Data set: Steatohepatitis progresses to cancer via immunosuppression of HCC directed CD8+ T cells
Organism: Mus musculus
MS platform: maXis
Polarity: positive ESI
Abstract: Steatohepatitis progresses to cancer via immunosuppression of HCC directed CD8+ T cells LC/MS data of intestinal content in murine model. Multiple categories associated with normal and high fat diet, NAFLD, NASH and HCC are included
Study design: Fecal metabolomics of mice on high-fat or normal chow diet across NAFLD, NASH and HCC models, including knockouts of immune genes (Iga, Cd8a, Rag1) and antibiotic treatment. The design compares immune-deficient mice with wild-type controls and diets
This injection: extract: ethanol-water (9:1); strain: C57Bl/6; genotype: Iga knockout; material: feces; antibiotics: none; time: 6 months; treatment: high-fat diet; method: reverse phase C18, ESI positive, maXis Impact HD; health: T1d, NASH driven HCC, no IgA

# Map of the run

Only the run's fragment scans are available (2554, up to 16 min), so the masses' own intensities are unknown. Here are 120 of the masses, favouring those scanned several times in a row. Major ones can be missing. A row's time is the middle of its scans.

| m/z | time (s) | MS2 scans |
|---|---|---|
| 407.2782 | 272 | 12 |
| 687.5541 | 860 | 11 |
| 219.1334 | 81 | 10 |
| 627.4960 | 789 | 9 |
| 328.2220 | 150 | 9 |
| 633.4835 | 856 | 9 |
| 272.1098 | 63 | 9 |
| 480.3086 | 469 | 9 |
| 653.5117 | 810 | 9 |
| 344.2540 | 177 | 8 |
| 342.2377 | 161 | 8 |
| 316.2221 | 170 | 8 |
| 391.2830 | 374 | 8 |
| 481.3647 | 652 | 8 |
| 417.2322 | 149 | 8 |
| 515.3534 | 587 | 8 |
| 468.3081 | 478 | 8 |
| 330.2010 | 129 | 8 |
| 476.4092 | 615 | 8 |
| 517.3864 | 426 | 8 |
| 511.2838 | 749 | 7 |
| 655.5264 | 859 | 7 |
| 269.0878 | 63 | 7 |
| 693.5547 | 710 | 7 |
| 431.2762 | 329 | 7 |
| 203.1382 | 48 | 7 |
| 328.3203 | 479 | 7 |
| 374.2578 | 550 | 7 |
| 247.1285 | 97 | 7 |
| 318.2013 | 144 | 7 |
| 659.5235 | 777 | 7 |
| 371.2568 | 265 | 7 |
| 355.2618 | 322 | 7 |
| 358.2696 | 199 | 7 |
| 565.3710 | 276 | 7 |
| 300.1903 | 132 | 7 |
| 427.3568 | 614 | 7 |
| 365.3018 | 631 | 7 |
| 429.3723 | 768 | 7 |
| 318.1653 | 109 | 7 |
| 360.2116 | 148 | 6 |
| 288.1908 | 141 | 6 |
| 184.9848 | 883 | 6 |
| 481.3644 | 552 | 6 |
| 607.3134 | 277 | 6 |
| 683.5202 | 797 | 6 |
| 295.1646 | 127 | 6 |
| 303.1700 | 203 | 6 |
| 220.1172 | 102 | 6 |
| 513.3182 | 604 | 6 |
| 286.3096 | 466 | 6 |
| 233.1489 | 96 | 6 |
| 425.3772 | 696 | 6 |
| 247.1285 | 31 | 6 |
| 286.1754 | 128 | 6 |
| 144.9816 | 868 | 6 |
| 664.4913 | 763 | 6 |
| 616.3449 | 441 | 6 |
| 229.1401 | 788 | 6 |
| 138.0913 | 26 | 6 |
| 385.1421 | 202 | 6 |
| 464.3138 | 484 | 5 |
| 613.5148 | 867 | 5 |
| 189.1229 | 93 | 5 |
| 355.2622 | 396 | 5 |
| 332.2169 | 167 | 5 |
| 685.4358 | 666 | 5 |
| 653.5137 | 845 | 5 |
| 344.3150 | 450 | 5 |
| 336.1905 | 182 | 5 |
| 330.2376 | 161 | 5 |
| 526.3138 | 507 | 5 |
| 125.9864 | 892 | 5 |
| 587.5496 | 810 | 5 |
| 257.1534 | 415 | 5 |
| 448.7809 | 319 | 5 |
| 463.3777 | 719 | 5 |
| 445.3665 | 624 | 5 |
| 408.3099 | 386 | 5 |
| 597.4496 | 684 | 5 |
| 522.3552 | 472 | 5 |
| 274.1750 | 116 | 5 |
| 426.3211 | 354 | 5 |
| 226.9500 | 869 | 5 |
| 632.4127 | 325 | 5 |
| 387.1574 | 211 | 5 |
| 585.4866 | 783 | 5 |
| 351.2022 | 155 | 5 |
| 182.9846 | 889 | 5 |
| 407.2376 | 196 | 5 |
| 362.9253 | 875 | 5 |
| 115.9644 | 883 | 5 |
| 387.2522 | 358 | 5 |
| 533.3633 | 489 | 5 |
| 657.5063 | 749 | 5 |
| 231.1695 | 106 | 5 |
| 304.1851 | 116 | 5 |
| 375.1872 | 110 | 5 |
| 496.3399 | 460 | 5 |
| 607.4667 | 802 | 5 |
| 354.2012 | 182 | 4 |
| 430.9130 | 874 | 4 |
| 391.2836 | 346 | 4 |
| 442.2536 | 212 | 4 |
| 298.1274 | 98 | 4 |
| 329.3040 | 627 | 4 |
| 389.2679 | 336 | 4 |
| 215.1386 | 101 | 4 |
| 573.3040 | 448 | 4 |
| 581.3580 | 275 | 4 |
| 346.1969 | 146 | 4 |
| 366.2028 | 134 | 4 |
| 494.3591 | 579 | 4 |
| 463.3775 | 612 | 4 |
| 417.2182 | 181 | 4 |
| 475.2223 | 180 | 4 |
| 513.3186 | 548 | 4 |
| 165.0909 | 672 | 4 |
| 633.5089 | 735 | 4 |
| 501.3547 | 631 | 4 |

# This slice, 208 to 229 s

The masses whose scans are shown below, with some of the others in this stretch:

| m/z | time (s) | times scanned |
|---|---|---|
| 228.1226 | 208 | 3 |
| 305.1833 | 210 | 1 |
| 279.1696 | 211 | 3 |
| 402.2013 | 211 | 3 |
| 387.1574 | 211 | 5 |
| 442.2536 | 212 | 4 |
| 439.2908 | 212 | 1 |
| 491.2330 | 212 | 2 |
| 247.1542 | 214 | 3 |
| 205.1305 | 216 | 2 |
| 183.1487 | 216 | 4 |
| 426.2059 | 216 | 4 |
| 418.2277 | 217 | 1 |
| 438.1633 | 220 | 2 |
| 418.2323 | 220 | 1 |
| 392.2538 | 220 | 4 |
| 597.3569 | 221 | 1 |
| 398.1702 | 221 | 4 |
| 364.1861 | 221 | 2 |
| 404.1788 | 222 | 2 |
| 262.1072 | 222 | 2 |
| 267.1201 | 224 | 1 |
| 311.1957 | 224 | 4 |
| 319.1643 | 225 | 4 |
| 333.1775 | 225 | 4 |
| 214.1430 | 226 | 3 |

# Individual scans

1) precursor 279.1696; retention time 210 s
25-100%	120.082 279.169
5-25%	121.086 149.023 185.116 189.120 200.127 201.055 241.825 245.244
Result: Tentative composition C15H23N2O3+.

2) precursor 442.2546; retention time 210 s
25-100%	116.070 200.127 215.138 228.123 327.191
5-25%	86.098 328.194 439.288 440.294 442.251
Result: [M+H]+ of C21H35N3O7; a weak lead is COC(=O)CCC(=O)NC(CC(C)C)C(=O)NC(C(=O)N1CCCC1C(=O)O)C(C)C or something close to it. Likely class: Carboxylic acids and derivatives.
Peaks:
  116.070 = C5H10NO2+
  200.127 = C10H18NO3+
  215.138 = C10H19N2O3+
  228.123 = C11H18NO4+
  327.191 = C16H27N2O5+
  442.251 = C21H36N3O7+ precursor
Chance of each structure for C21H35N3O7 [M+H]+:
  COC(=O)CCC(=O)NC(CC(C)C)C(=O)NC(C(=O)N1CCCC1C(=O)O)C(C)C 0.11
  CC(C)CC(NC(=O)CCCC(=O)O)C(=O)NC(C(=O)N1CCCC1C(=O)O)C(C)C (in silico) 0.03
  something else 0.86

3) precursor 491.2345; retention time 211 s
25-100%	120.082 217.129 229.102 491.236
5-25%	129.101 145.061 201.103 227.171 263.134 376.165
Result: Tentative composition C24H35N4O5S+. A better scan would help confirm this.
Peaks:
  145.061 = C5H9N2O3+
  201.103 = C12H13N2O+
  217.129 = C8H17N4O3+
  229.102 = C18H13+
  376.165 = C22H22N3O3+
  491.236 = C24H35N4O5S+ precursor

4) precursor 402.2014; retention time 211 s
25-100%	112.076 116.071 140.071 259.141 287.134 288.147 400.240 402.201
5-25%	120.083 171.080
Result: Likely formula C21H27N3O5 ([M+H]+, ion C21H28N3O5+).

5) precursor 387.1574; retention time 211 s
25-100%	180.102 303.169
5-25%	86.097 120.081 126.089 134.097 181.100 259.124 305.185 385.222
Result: Tentative composition C17H27N2O6S+.
Peaks:
  86.097 = C5H12N+
  120.081 = C8H10N+
  134.097 = C9H12N+
  180.102 = C10H14NO2+
  303.169 = C17H23N2O3+
  305.185 = C17H25N2O3+ (loss of H2O3S)
Chance of each structure for C17H26N2O6S [M+H]+:
  Cc1ccc(S(=O)(=O)NCC2OC(CO)C(O)C2N2CCOCC2)cc1 0.15
  Cc1ccc(S(=O)(=O)NCC2OC(CC(=O)NC(C)C)C(O)C2O)cc1 0.06
  CC(C)OCCS(=O)(=O)NCC(=O)N(C)C(Cc1ccccc1)C(=O)O 0.04
  something else 0.75

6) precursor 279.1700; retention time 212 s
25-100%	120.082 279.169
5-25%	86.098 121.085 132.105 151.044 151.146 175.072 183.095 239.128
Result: Likely formula C15H22N2O3 ([M+H]+, ion C15H23N2O3+). Likely class: Carboxylic acids and derivatives.
Peaks:
  120.082 = C8H10N+
  279.169 = C15H23N2O3+ precursor

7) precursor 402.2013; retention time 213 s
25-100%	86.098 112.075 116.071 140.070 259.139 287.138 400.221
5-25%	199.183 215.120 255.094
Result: Tentative composition C21H28N3O5+.

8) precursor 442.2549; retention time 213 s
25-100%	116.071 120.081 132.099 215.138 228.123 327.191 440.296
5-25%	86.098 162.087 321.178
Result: Ion formula C21H36N3O7+; adduct and structure open. Likely class: Carboxylic acids and derivatives. A better scan would help confirm this.
Peaks:
  116.071 = C5H10NO2+
  120.081 = C8H10N+
  162.087 = C5H12N3O3+
  228.123 = C11H18NO4+
  327.191 = C16H27N2O5+

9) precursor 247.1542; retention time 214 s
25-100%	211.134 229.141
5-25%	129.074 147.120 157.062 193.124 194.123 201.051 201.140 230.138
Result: Tentative composition C12H23O5+. A better scan would help confirm this.

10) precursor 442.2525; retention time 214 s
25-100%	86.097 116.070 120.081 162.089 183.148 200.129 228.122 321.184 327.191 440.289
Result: [M+H]+ of C21H35N3O7; a weak lead is COC(=O)CCC(=O)NC(CC(C)C)C(=O)NC(C(=O)N1CCCC1C(=O)O)C(C)C or something close to it. Likely class: Carboxylic acids and derivatives. A better scan would help confirm this.
Peaks:
  86.097 = C5H12N+
  116.070 = C5H10NO2+
  120.081 = C8H10N+
  200.129 = C10H18NO3+
  228.122 = C11H18NO4+
  321.184 = C20H23N3O+•
  327.191 = C16H27N2O5+
Chance of each structure for C21H35N3O7 [M+H]+:
  COC(=O)CCC(=O)NC(CC(C)C)C(=O)NC(C(=O)N1CCCC1C(=O)O)C(C)C 0.09
  CC(C)CC(NC(=O)CCCC(=O)O)C(=O)NC(C(=O)N1CCCC1C(=O)O)C(C)C (in silico) 0.03
  something else 0.88

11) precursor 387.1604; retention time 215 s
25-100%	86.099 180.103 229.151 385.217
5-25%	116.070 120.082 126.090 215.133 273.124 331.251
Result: By mass alone: 116.070 C5H10NO2+.

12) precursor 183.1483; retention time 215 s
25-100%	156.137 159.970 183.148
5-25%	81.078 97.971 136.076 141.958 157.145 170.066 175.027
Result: Ion formula C10H19N2O+; adduct and structure open. A better scan would help confirm this.

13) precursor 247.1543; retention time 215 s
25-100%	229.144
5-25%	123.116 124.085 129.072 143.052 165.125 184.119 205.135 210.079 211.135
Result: Tentative composition C12H23O5+. A better scan would help confirm this. Some main peaks are unassigned, so the spectrum may be mixed.

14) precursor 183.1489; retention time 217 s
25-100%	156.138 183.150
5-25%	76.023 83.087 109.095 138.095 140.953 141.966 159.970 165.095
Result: Ion formula C10H19N2O+; adduct and structure open. A better scan would help confirm this.

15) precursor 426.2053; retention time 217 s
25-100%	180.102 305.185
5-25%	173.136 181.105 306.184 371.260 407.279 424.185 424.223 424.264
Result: Tentative composition C20H32N3O5S+.
Peaks:
  173.136 = C10H21S+
  180.102 = C10H14NO2+
  305.185 = C17H25N2O3+
  306.184 = C13H28N3O3S+

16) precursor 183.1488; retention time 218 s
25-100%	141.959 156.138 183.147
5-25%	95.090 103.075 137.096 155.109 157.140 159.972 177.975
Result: Neutral losses: HCN to 156.138. By mass alone: 137.096 C9H13O+.

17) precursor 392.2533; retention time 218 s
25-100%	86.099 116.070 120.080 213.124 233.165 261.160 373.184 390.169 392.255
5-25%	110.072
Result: Tentative composition C21H34N3O4+.

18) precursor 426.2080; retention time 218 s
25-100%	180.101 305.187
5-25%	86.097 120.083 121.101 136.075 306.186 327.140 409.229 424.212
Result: By mass alone: 121.101 C9H13+, 86.097 C5H12N+.

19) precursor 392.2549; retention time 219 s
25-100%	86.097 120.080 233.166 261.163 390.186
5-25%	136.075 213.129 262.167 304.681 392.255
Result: Likely formula C21H33N3O4 ([M+H]+, ion C21H34N3O4+). A better scan would help confirm this.
Peaks:
  86.097 = C5H12N+
  120.080 = C8H10N+
  136.075 = C8H10NO+
  213.129 = C15H17O+
  233.166 = C14H21N2O+
  261.163 = C20H21+
  392.255 = C21H34N3O4+ precursor
Chance of each structure for C21H33N3O4 [M+H]+:
  Phe-Ile-Leu, CCC(C)C(NC(=O)C(N)Cc1ccccc1)C(=O)NC(CC(C)C)C(=O)O 0.07
  Leu-Phe-Leu, CC(C)CC(N)C(=O)NC(Cc1ccccc1)C(=O)NC(CC(C)C)C(=O)O 0.07
  Phe-Leu-Leu, CC(C)CC(NC(=O)C(CC(C)C)NC(=O)C(N)Cc1ccccc1)C(=O)O 0.07
  Phe-Leu-Ile, CCC(C)C(NC(=O)C(CC(C)C)NC(=O)C(N)Cc1ccccc1)C(=O)O 0.04
  Phe-Ile-Ile, CCC(C)C(NC(=O)C(NC(=O)C(N)Cc1ccccc1)C(C)CC)C(=O)O 0.03
  something else 0.72

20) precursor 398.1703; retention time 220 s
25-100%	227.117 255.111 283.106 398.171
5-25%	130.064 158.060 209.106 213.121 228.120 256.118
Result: Likely formula C21H23N3O5 ([M+H]+, ion C21H24N3O5+).
Peaks:
  158.060 = C10H8NO+
  209.106 = C14H13N2+
  227.117 = C14H15N2O+
  255.111 = C12H17NO5+•
  256.118 = C12H18NO5+
  283.106 = C16H15N2O3+
  398.171 = C21H24N3O5+ precursor
Chance of each structure for C21H23N3O5 [M+H]+:
  O=C(Cc1c[nH]c2ccccc12)C(=O)N1CCCC1C(=O)N1CCCC1C(=O)O (in silico) 0.21
  something else 0.79

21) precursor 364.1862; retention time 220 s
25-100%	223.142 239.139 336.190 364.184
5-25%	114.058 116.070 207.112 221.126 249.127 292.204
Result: Ion formula C18H26N3O5+; adduct and structure open. A better scan would help confirm this.
Peaks:
  116.070 = C5H10NO2+
  207.112 = C11H15N2O2+
  239.139 = C12H19N2O3+
  249.127 = C16H15N3+•
  292.204 = C16H26N3O2+ (loss of C2O3)
  336.190 = C17H26N3O4+ (loss of CO)
  364.184 = C18H26N3O5+ precursor

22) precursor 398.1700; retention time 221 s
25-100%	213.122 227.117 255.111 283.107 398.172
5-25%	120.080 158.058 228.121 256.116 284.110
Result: Likely formula C21H23N3O5 ([M+H]+, ion C21H24N3O5+).
Peaks:
  120.080 = C8H10N+
  213.122 = C10H17N2O3+
  227.117 = C14H15N2O+
  255.111 = C15H15N2O2+
  283.107 = C16H15N2O3+
  398.172 = C21H24N3O5+ precursor
Chance of each structure for C21H23N3O5 [M+H]+:
  O=C(Cc1c[nH]c2ccccc12)C(=O)N1CCCC1C(=O)N1CCCC1C(=O)O (in silico) 0.21
  something else 0.79

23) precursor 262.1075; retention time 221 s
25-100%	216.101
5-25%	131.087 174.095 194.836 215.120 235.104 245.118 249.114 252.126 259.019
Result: Ion formula C14H16NO4+; adduct and structure open. A better scan would help confirm this.
Peaks:
  216.101 = C13H14NO2+ (loss of CH2O2)

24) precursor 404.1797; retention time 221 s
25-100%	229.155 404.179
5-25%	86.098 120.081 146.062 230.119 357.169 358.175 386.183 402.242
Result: Neutral losses: CH2O2 to 358.175. By mass alone: 120.081 C8H10N+.

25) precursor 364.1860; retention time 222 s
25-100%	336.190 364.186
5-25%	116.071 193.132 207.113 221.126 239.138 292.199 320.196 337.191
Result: Ion formula C18H26N3O5+; adduct and structure open.
Peaks:
  116.071 = C5H10NO2+
  207.113 = C11H15N2O2+
  239.138 = C12H19N2O3+
  320.196 = C17H26N3O3+ (loss of CO2)
  336.190 = C17H26N3O4+ (loss of CO)
  364.186 = C18H26N3O5+ precursor

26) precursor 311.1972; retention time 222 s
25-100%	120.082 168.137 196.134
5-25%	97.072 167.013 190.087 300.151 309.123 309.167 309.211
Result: Tentative composition C16H27N2O4+. A better scan would help confirm this.

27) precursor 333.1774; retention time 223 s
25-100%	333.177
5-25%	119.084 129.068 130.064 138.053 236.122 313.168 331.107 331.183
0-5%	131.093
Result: Tentative composition C16H26N2NaO4+. A better scan would help confirm this.

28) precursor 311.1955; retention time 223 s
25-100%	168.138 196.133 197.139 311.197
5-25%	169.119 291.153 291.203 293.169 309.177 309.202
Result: Tentative composition C16H27N2O4+.

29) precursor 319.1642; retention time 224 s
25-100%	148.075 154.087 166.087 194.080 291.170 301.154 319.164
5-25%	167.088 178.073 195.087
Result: Likely formula C17H22N2O4 ([M+H]+, ion C17H23N2O4+).
Peaks:
  148.075 = C9H10NO+
  154.087 = C8H12NO2+
  166.087 = C9H12NO2+
  178.073 = C9H10N2O2+•
  291.170 = C16H23N2O3+ (loss of CO)
  301.154 = C17H21N2O3+ (loss of H2O)
  319.164 = C17H23N2O4+ precursor
Chance of each structure for C17H22N2O4 [M+H]+:
  CCc1c(Cc2[nH]c(C(=O)O)c(C)c2CC)[nH]c(C(=O)O)c1C 0.12
  something else 0.88

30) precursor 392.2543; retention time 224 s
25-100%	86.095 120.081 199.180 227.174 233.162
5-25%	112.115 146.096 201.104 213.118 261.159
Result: Tentative composition C21H34N3O4+.

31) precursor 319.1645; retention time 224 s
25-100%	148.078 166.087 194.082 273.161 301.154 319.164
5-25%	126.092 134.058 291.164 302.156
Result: Ion formula C17H23N2O4+; adduct and structure open.
Peaks:
  126.092 = C7H12NO+
  166.087 = C9H12NO2+
  194.082 = C10H12NO3+
  273.161 = C16H21N2O2+ (loss of CH2O2)
  301.154 = C17H21N2O3+ (loss of H2O)
  319.164 = C17H23N2O4+ precursor

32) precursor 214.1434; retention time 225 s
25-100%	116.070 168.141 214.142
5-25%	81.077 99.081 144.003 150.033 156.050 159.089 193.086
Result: Formula candidates: C11H20NO3+ 0.51. The first would be C11H19NO3 as [M+H]+. Under C11H20NO3+: fragments: 116.070 C5H10NO2+, 99.081 C6H11O+.

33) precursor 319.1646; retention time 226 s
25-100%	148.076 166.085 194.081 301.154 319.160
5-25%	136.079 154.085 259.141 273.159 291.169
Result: Neutral losses: H2O to 301.154, CH2O2 to 273.159.

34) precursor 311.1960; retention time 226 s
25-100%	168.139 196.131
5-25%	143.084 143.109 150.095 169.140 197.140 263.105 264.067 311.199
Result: Tentative composition C16H27N2O4+.

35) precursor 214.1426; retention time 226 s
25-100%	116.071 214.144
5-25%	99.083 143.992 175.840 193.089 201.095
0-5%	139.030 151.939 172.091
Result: Likely formula C11H19NO3 ([M+H]+, ion C11H20NO3+). Likely class: Carboxylic acids and derivatives.
Peaks:
  116.071 = C5H10NO2+ (loss of C6H10O)
  214.144 = C11H20NO3+ precursor
Chance of each structure for C11H19NO3 [M+H]+:
  2-(hexanoylamino)pent-4-enoic acid, C=CCC(NC(=O)CCCCC)C(=O)O 0.11
  something else 0.89

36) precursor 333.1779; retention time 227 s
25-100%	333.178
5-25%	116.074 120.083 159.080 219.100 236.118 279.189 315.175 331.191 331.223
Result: Tentative composition C16H26N2NaO4+. A better scan would help confirm this.

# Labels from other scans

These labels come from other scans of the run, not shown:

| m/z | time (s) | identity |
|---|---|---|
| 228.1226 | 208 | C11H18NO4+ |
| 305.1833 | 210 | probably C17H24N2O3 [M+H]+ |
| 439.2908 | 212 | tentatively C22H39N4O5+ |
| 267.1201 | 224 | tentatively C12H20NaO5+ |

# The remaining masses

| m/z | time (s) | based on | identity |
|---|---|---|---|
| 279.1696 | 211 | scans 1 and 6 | probably C15H22N2O3 [M+H]+ |
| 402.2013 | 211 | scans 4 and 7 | probably C21H27N3O5 [M+H]+ |
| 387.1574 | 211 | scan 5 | tentatively C17H27N2O6S+ |
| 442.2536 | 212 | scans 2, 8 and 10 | tentatively COC(=O)CCC(=O)NC(CC(C)C)C(=O)NC(C(=O)N1CCCC1C(=O)O)C(C)C or an isomer, C21H35N3O7 [M+H]+ |
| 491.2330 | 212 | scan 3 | tentatively C24H35N4O5S+ |
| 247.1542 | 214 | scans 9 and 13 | tentatively C12H23O5+ |
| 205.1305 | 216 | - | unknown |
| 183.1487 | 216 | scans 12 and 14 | probably C10H19N2O+ |
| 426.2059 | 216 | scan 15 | tentatively C20H32N3O5S+ |
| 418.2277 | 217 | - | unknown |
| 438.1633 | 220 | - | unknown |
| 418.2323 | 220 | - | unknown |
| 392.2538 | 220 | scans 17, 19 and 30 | probably C21H33N3O4 [M+H]+ |
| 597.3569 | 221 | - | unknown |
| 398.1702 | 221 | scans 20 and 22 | probably C21H23N3O5 [M+H]+ |
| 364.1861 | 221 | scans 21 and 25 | probably C18H26N3O5+ |
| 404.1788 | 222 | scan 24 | unknown |
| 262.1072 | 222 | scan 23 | probably C14H16NO4+ |
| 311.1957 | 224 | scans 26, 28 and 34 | tentatively C16H27N2O4+ |
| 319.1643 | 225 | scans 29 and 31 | probably C17H22N2O4 [M+H]+ |
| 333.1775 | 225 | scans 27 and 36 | tentatively C16H26N2NaO4+ |
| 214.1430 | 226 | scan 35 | probably C11H19NO3 [M+H]+ |